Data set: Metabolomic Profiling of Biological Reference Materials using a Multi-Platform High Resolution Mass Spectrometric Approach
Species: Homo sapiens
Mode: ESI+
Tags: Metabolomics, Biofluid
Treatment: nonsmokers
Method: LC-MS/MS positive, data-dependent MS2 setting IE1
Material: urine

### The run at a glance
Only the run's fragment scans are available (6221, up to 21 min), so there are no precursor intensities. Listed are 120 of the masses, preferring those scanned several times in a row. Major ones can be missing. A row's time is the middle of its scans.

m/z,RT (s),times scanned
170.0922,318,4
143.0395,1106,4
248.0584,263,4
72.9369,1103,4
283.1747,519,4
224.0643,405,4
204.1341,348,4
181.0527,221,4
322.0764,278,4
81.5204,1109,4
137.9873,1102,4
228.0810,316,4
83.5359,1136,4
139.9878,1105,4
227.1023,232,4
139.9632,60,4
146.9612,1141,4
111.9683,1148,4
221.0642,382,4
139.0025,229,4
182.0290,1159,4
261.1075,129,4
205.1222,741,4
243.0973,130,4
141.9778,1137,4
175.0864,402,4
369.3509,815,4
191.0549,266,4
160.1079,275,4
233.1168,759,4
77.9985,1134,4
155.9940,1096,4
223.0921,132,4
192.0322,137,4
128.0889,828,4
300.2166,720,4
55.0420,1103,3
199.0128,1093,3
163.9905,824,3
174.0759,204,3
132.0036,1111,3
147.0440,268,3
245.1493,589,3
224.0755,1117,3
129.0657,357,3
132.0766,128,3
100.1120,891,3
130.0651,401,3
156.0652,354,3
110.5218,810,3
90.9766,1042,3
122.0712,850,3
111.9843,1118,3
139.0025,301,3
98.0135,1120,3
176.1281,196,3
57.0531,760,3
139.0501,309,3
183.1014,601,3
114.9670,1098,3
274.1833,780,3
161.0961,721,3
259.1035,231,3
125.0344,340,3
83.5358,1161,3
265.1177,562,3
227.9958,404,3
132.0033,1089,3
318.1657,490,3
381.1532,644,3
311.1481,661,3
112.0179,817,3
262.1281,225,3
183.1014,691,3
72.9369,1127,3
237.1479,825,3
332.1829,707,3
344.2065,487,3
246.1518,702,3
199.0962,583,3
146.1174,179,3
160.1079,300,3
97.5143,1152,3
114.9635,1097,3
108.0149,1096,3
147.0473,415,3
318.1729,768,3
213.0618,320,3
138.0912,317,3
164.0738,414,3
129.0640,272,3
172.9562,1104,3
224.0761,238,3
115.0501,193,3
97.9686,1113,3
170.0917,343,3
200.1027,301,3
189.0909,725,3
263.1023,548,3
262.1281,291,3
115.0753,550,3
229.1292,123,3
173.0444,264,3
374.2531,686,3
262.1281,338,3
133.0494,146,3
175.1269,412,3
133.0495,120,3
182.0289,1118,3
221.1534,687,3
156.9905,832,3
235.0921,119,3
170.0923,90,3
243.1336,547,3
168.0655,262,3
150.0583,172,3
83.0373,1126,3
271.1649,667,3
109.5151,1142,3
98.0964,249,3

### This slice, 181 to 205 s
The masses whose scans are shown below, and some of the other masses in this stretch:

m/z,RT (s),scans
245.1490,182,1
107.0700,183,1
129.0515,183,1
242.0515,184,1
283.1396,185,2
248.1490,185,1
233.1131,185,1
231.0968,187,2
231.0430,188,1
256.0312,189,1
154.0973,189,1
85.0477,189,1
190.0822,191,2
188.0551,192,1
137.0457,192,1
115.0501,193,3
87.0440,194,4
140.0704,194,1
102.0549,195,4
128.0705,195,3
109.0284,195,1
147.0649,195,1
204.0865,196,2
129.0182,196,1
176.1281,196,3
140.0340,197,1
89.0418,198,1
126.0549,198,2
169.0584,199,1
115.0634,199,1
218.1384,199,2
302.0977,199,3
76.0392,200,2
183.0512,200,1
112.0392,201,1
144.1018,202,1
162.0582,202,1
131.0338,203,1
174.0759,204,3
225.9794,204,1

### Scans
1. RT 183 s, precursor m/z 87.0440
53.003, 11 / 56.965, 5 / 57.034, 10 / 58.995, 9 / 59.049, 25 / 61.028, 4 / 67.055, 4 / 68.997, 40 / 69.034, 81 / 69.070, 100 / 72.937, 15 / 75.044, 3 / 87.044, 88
Ion formula C4H7O2+; adduct and structure open. A better scan would help confirm this.

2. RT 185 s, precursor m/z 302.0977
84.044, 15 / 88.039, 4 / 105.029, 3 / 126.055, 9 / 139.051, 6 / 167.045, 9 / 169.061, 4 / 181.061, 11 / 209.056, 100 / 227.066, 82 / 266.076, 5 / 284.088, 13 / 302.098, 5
Ion formula C11H16N3O7+; adduct and structure open. (p = 0.99).
Peak formulas, by exact mass:
- 302.098 precursor
- 284.088 C11H14N3O6+ (loss of H2O)
- 266.076 C11H12N3O5+ (loss of 2 H2O)
- 227.066 C9H11N2O5+ (loss of C2H5NO2)
- 209.056 C9H9N2O4+ (loss of C2H7NO3)
- 181.061 C8H9N2O3+ (loss of C3H7NO4)
- 169.061 C7H9N2O3+ (loss of C4H7NO4)
- 167.045 C7H7N2O3+ (loss of C4H9NO4)
- 139.051 C6H7N2O2+ (loss of C5H9NO5)
- 126.055 C6H8NO2+ (loss of C5H8N2O5)
- 84.044 C4H6NO+

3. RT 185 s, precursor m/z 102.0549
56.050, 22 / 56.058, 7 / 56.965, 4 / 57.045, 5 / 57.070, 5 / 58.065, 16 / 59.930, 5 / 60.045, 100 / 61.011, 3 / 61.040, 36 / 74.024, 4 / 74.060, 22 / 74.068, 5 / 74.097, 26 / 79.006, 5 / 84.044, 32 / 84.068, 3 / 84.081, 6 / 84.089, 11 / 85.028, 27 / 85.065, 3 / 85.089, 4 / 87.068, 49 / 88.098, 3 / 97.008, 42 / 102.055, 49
Ion formula C4H8NO2+; adduct and structure open. Possibly formed in the source. (p = 1.00).
Peak formulas, by exact mass:
- 102.055 precursor
- 85.028 C4H5O2+ (loss of NH3)
- 84.044 C4H6NO+ (loss of H2O)
- 74.060 C3H8NO+ (loss of CO)
- 74.024 C2H4NO2+ (loss of C2H4)
- 60.045 C2H6NO+ (loss of C2H2O)
- 58.065 C3H8N+ (loss of CO2)
- 56.050 C3H6N+ (loss of CH2O2)

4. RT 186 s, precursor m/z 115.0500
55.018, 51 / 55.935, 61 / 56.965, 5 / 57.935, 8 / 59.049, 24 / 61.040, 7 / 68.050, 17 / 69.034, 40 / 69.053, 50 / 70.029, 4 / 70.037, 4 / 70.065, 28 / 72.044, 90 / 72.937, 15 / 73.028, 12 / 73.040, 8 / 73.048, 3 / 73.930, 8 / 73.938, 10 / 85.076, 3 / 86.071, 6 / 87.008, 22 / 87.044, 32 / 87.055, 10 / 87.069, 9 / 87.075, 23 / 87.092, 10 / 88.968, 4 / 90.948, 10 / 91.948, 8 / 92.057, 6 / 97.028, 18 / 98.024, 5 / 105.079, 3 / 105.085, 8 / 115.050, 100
Precursor loses CO to 87.055, HNCO to 72.044. Small ions: 98.024 C4H4NO2+, 87.055 C3H7N2O+, 87.044 C4H7O2+, 73.040 C2H5N2O+, 73.028 C3H5O2+, 72.044 C3H6NO+, 69.034 C4H5O+, 68.050 C4H6N+, 59.049 C3H7O+, 55.018 C3H3O+.

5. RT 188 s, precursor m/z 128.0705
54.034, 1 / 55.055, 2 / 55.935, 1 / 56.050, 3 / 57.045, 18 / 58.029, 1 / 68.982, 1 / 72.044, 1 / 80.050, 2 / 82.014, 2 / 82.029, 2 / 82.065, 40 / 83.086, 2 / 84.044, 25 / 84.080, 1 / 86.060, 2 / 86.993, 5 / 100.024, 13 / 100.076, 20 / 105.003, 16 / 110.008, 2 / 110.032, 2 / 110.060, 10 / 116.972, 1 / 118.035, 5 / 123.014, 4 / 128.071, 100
Ion formula C6H10NO2+; adduct and structure open. (p = 1.00).
Peak formulas, by exact mass:
- 128.071 precursor
- 110.060 C6H8NO+ (loss of H2O)
- 100.076 C5H10NO+ (loss of CO)
- 84.044 C4H6NO+ (loss of C2H4O)
- 82.065 C5H8N+ (loss of CH2O2)
- 82.029 C4H4NO+ (loss of C2H6O)
- 80.050 C5H6N+ (loss of CH4O2)
- 56.050 C3H6N+ (loss of C3H4O2)
- 55.055 C4H7+ (loss of C2H3NO2)

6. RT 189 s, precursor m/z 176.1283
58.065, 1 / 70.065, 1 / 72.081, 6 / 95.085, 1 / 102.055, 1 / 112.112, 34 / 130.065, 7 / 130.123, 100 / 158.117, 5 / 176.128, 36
C8H18NO3+; most likely C8H17NO3 as [M+H]+. No structure assigned. (p = 1.00). Likely class: Carboxylic acids and derivatives.
Peak formulas, by exact mass:
- 176.128 precursor
- 158.117 C8H16NO2+ (loss of H2O)
- 130.123 C7H16NO+ (loss of CH2O2)
- 112.112 C7H14N+ (loss of CH2O2 + H2O)
- 72.081 C4H10N+ (loss of C4H8O3)
Chance of each structure for C8H17NO3 [M+H]+:
- 2-(1-hydroxypropan-2-ylamino)-3-methylbutanoic acid, CC(CO)NC(C(=O)O)C(C)C, p=29%
- other, p=71%

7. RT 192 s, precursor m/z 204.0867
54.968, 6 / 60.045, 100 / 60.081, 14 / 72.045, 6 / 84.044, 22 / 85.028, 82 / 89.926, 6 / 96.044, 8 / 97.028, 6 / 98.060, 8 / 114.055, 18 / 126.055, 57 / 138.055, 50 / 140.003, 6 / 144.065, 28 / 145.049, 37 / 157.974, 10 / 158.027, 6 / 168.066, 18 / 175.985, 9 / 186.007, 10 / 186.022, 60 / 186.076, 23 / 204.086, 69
Ion formula C8H14NO5+; adduct and structure open. (p = 0.99).
Peak formulas, by exact mass:
- 204.086 precursor
- 186.076 C8H12NO4+ (loss of H2O)
- 168.066 C8H10NO3+ (loss of 2 H2O)
- 145.049 C6H9O4+ (loss of C2H5NO)
- 144.065 C6H10NO3+ (loss of C2H4O2)
- 138.055 C7H8NO2+
- 126.055 C6H8NO2+ (loss of C2H6O3)
- 114.055 C5H8NO2+ (loss of C3H6O3)
- 98.060 C5H8NO+ (loss of C3H6O4)
- 97.028 C5H5O2+ (loss of C3H9NO3)
- 96.044 C5H6NO+ (loss of C3H8O4)
- 85.028 C4H5O2+ (loss of C4H9NO3)
- 84.044 C4H6NO+ (loss of C4H8O4)
- 72.045 C3H6NO+ (loss of C5H8O4)
- 60.081 C3H10N+ (loss of C5H4O5)
- 60.045 C2H6NO+ (loss of C6H8O4)

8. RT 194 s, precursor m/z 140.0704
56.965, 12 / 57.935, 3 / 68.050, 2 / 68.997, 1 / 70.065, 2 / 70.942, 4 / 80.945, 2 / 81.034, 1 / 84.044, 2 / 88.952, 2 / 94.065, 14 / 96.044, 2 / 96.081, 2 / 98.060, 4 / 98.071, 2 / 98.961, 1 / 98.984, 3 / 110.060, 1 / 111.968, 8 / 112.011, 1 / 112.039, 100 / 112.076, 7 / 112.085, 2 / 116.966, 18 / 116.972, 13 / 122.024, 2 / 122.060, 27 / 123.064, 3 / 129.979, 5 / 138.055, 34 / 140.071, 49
Ion formula C7H10NO2+; adduct and structure open. (p = 0.93).
Peak formulas, by exact mass:
- 140.071 precursor
- 122.060 C7H8NO+ (loss of H2O)
- 112.076 C6H10NO+ (loss of CO)
- 112.039 C5H6NO2+ (loss of C2H4)
- 94.065 C6H8N+ (loss of CH2O2)

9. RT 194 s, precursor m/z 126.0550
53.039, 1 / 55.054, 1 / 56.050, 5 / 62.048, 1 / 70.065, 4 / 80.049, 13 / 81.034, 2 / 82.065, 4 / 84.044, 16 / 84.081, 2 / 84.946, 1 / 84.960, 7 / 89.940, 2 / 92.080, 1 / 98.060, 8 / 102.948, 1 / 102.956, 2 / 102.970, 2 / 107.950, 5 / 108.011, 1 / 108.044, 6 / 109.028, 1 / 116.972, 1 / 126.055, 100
Ion formula C6H8NO2+; adduct and structure open. (p = 0.95).
Peak formulas, by exact mass:
- 126.055 precursor
- 109.028 C6H5O2+ (loss of NH3)
- 108.044 C6H6NO+ (loss of H2O)
- 98.060 C5H8NO+ (loss of CO)
- 84.044 C4H6NO+ (loss of C2H2O)
- 82.065 C5H8N+ (loss of CO2)
- 81.034 C5H5O+ (loss of CH3NO)
- 80.049 C5H6N+ (loss of CH2O2)
- 70.065 C4H8N+ (loss of C2O2)
- 56.050 C3H6N+ (loss of C3H2O2)
- 55.054 C4H7+ (loss of C2HNO2)
- 53.039 C4H5+ (loss of C2H3NO2)

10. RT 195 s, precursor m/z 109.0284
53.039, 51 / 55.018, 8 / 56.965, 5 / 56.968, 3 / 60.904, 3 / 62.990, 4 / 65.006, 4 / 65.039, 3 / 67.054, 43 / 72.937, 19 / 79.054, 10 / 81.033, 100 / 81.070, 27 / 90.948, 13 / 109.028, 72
Ion formula C6H5O2+; adduct and structure open. (p = 0.96).
Peak formulas, by exact mass:
- 109.028 precursor
- 81.033 C5H5O+ (loss of CO)
- 55.018 C3H3O+ (loss of C3H2O)
- 53.039 C4H5+ (loss of C2O2)
Chance of each structure:
- 1,4-benzoquinone, O=C1C=CC(=O)C=C1 as [M+H]+, p=26%
- 1,2-Benzoquinone, O=C1C=CC=CC1=O as [M+H]+, p=16%
- Pyrogallol, Oc1cccc(O)c1O as [M+H-H2O]+, p=4%
- Hydroxyquinol, Oc1ccc(O)c(O)c1 as [M+H-H2O]+, p=4%
- other, p=50%

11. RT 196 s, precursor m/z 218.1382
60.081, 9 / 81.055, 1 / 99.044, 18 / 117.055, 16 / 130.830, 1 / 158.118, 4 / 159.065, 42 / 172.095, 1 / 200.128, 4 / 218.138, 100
Ion formula C10H20NO4+; adduct and structure open. (p = 1.00).
Peak formulas, by exact mass:
- 218.138 precursor
- 200.128 C10H18NO3+ (loss of H2O)
- 159.065 C7H11O4+ (loss of C3H9N)
- 158.118 C8H16NO2+ (loss of C2H4O2)
- 117.055 C5H9O3+ (loss of C5H11NO)
- 99.044 C5H7O2+ (loss of C5H13NO2)
- 60.081 C3H10N+ (loss of C7H10O4)

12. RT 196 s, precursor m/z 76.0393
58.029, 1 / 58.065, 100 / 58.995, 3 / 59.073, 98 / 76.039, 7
Ion formula C2H6NO2+; adduct and structure open. Some main peaks are unassigned, so the spectrum may be mixed.

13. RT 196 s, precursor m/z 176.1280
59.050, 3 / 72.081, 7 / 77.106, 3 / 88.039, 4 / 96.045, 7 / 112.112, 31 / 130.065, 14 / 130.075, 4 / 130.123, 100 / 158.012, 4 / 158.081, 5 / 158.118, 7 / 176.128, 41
C8H18NO3+; most likely C8H17NO3 as [M+H]+. No structure assigned. (p = 0.98). Likely class: Carboxylic acids and derivatives.
Peak formulas, by exact mass:
- 176.128 precursor
- 158.118 C8H16NO2+ (loss of H2O)
- 130.123 C7H16NO+ (loss of CH2O2)
- 112.112 C7H14N+ (loss of CH2O2 + H2O)
- 96.045 C5H6NO+
- 72.081 C4H10N+ (loss of C4H8O3)
Chance of each structure for C8H17NO3 [M+H]+:
- 2-(1-hydroxypropan-2-ylamino)-3-methylbutanoic acid, CC(CO)NC(C(=O)O)C(C)C, p=29%
- other, p=71%

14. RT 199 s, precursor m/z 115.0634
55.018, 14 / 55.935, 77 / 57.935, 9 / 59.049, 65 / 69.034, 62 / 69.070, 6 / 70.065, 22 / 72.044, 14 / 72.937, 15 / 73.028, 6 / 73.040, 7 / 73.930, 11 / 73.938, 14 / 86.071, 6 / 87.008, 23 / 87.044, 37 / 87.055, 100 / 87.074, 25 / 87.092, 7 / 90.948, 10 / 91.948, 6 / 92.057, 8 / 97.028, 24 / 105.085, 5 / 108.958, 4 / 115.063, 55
Small ions: 87.055 C3H7N2O+, 87.044 C4H7O2+, 73.040 C2H5N2O+, 73.028 C3H5O2+, 72.044 C3H6NO+, 70.065 C4H8N+, 69.070 C5H9+, 69.034 C4H5O+, 59.049 C3H7O+, 55.018 C3H3O+.

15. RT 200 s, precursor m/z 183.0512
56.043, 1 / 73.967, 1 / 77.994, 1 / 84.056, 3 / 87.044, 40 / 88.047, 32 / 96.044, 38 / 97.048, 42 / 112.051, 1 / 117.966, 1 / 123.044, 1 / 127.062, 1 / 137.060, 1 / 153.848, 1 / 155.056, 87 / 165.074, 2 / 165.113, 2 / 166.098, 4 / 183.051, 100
C6H7N4O3+; most likely C6H6N4O3 as [M+H]+. No structure assigned. (p = 0.96).
Peak formulas, by exact mass:
- 183.051 precursor
- 155.056 C5H7N4O2+ (loss of CO)
- 96.044 C5H6NO+ (loss of CHN3O2)
- 87.044 C4H7O2+ (loss of C2N4O)
Chance of each structure for C6H6N4O3 [M+H]+:
- 3-methyluric acid, Cn1c(=O)[nH]c(=O)c2[nH]c(=O)[nH]c21, p=6%
- 1-methyluric acid, Cn1c(=O)[nH]c2[nH]c(=O)[nH]c2c1=O, p=6%
- 7-hydroxy-4a,5-dihydro-1H-pteridine-2,4-dione, O=C1NC(=O)C2NC=C(O)N=C2N1, p=3%
- 9-Methyluric acid, Cn1c(=O)[nH]c2c(=O)[nH]c(=O)[nH]c21, p=3%
- other, p=82%

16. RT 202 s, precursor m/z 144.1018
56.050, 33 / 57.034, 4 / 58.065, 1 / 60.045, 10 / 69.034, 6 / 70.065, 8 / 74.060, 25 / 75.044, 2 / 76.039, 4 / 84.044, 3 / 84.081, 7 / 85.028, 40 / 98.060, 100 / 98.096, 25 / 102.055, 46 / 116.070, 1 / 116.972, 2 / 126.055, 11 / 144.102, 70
Ion formula C7H14NO2+; adduct and structure open. (p = 1.00).
Peak formulas, by exact mass:
- 144.102 precursor
- 102.055 C4H8NO2+ (loss of C3H6)
- 98.096 C6H12N+ (loss of CH2O2)
- 98.060 C5H8NO+ (loss of C2H6O)
- 85.028 C4H5O2+ (loss of C3H9N)
- 84.081 C5H10N+ (loss of C2H4O2)
- 76.039 C2H6NO2+ (loss of C5H8)
- 74.060 C3H8NO+ (loss of C4H6O)
- 70.065 C4H8N+ (loss of C3H6O2)
- 69.034 C4H5O+ (loss of C3H9NO)
- 60.045 C2H6NO+ (loss of C5H8O)
- 57.034 C3H5O+ (loss of C4H9NO)
- 56.050 C3H6N+ (loss of C4H8O2)

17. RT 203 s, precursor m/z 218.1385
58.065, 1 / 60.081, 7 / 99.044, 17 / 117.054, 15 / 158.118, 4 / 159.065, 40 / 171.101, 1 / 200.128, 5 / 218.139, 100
Ion formula C10H20NO4+; adduct and structure open. (p = 1.00).
Peak formulas, by exact mass:
- 218.139 precursor
- 200.128 C10H18NO3+ (loss of H2O)
- 159.065 C7H11O4+ (loss of C3H9N)
- 158.118 C8H16NO2+ (loss of C2H4O2)
- 117.054 C5H9O3+ (loss of C5H11NO)
- 99.044 C5H7O2+ (loss of C5H13NO2)
- 60.081 C3H10N+ (loss of C7H10O4)

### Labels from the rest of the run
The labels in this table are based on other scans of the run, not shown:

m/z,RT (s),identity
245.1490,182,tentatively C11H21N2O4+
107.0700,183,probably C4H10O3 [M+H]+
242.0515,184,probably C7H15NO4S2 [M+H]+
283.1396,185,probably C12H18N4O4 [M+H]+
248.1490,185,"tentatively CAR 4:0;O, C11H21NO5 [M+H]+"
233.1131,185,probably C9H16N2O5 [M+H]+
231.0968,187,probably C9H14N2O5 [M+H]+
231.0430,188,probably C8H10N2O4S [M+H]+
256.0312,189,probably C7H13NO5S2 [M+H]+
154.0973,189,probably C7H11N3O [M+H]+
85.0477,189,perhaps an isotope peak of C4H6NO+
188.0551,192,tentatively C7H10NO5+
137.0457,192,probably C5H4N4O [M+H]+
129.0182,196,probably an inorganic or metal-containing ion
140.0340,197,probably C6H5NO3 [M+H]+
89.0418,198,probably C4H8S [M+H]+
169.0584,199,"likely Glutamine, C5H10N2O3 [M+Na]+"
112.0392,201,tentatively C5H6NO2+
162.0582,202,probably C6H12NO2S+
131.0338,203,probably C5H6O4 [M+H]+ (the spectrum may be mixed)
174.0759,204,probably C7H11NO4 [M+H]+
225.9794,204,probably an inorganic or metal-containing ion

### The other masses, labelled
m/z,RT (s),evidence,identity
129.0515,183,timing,probably [M+Na]+ of the molecule that gives 107.0700 (C4H10O3)
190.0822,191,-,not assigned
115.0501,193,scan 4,not assigned
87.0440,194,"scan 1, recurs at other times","probably C4H7O2+ (perhaps background, or a peak's tail)"
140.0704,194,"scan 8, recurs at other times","C7H10NO2+ (perhaps background, or a peak's tail)"
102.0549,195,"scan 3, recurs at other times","C4H8NO2+ (perhaps background, or a peak's tail)"
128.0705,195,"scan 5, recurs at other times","C6H10NO2+ (perhaps background, or a peak's tail)"
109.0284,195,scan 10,C6H5O2+
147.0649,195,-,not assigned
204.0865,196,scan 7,C8H14NO5+
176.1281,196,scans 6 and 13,probably C8H17NO3 [M+H]+
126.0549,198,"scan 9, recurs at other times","C6H8NO2+ (perhaps background, or a peak's tail)"
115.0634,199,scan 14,not assigned
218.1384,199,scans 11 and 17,C10H20NO4+
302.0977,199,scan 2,C11H16N3O7+
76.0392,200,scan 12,probably C2H6NO2+ (the spectrum may be mixed)
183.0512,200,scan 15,probably C6H6N4O3 [M+H]+
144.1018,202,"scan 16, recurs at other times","C7H14NO2+ (perhaps background, or a peak's tail)"

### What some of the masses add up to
- At 183 s, 2 masses probably come from one molecule, C4H10O3: 107.0700 [M+H]+ and 129.0515 [M+Na]+.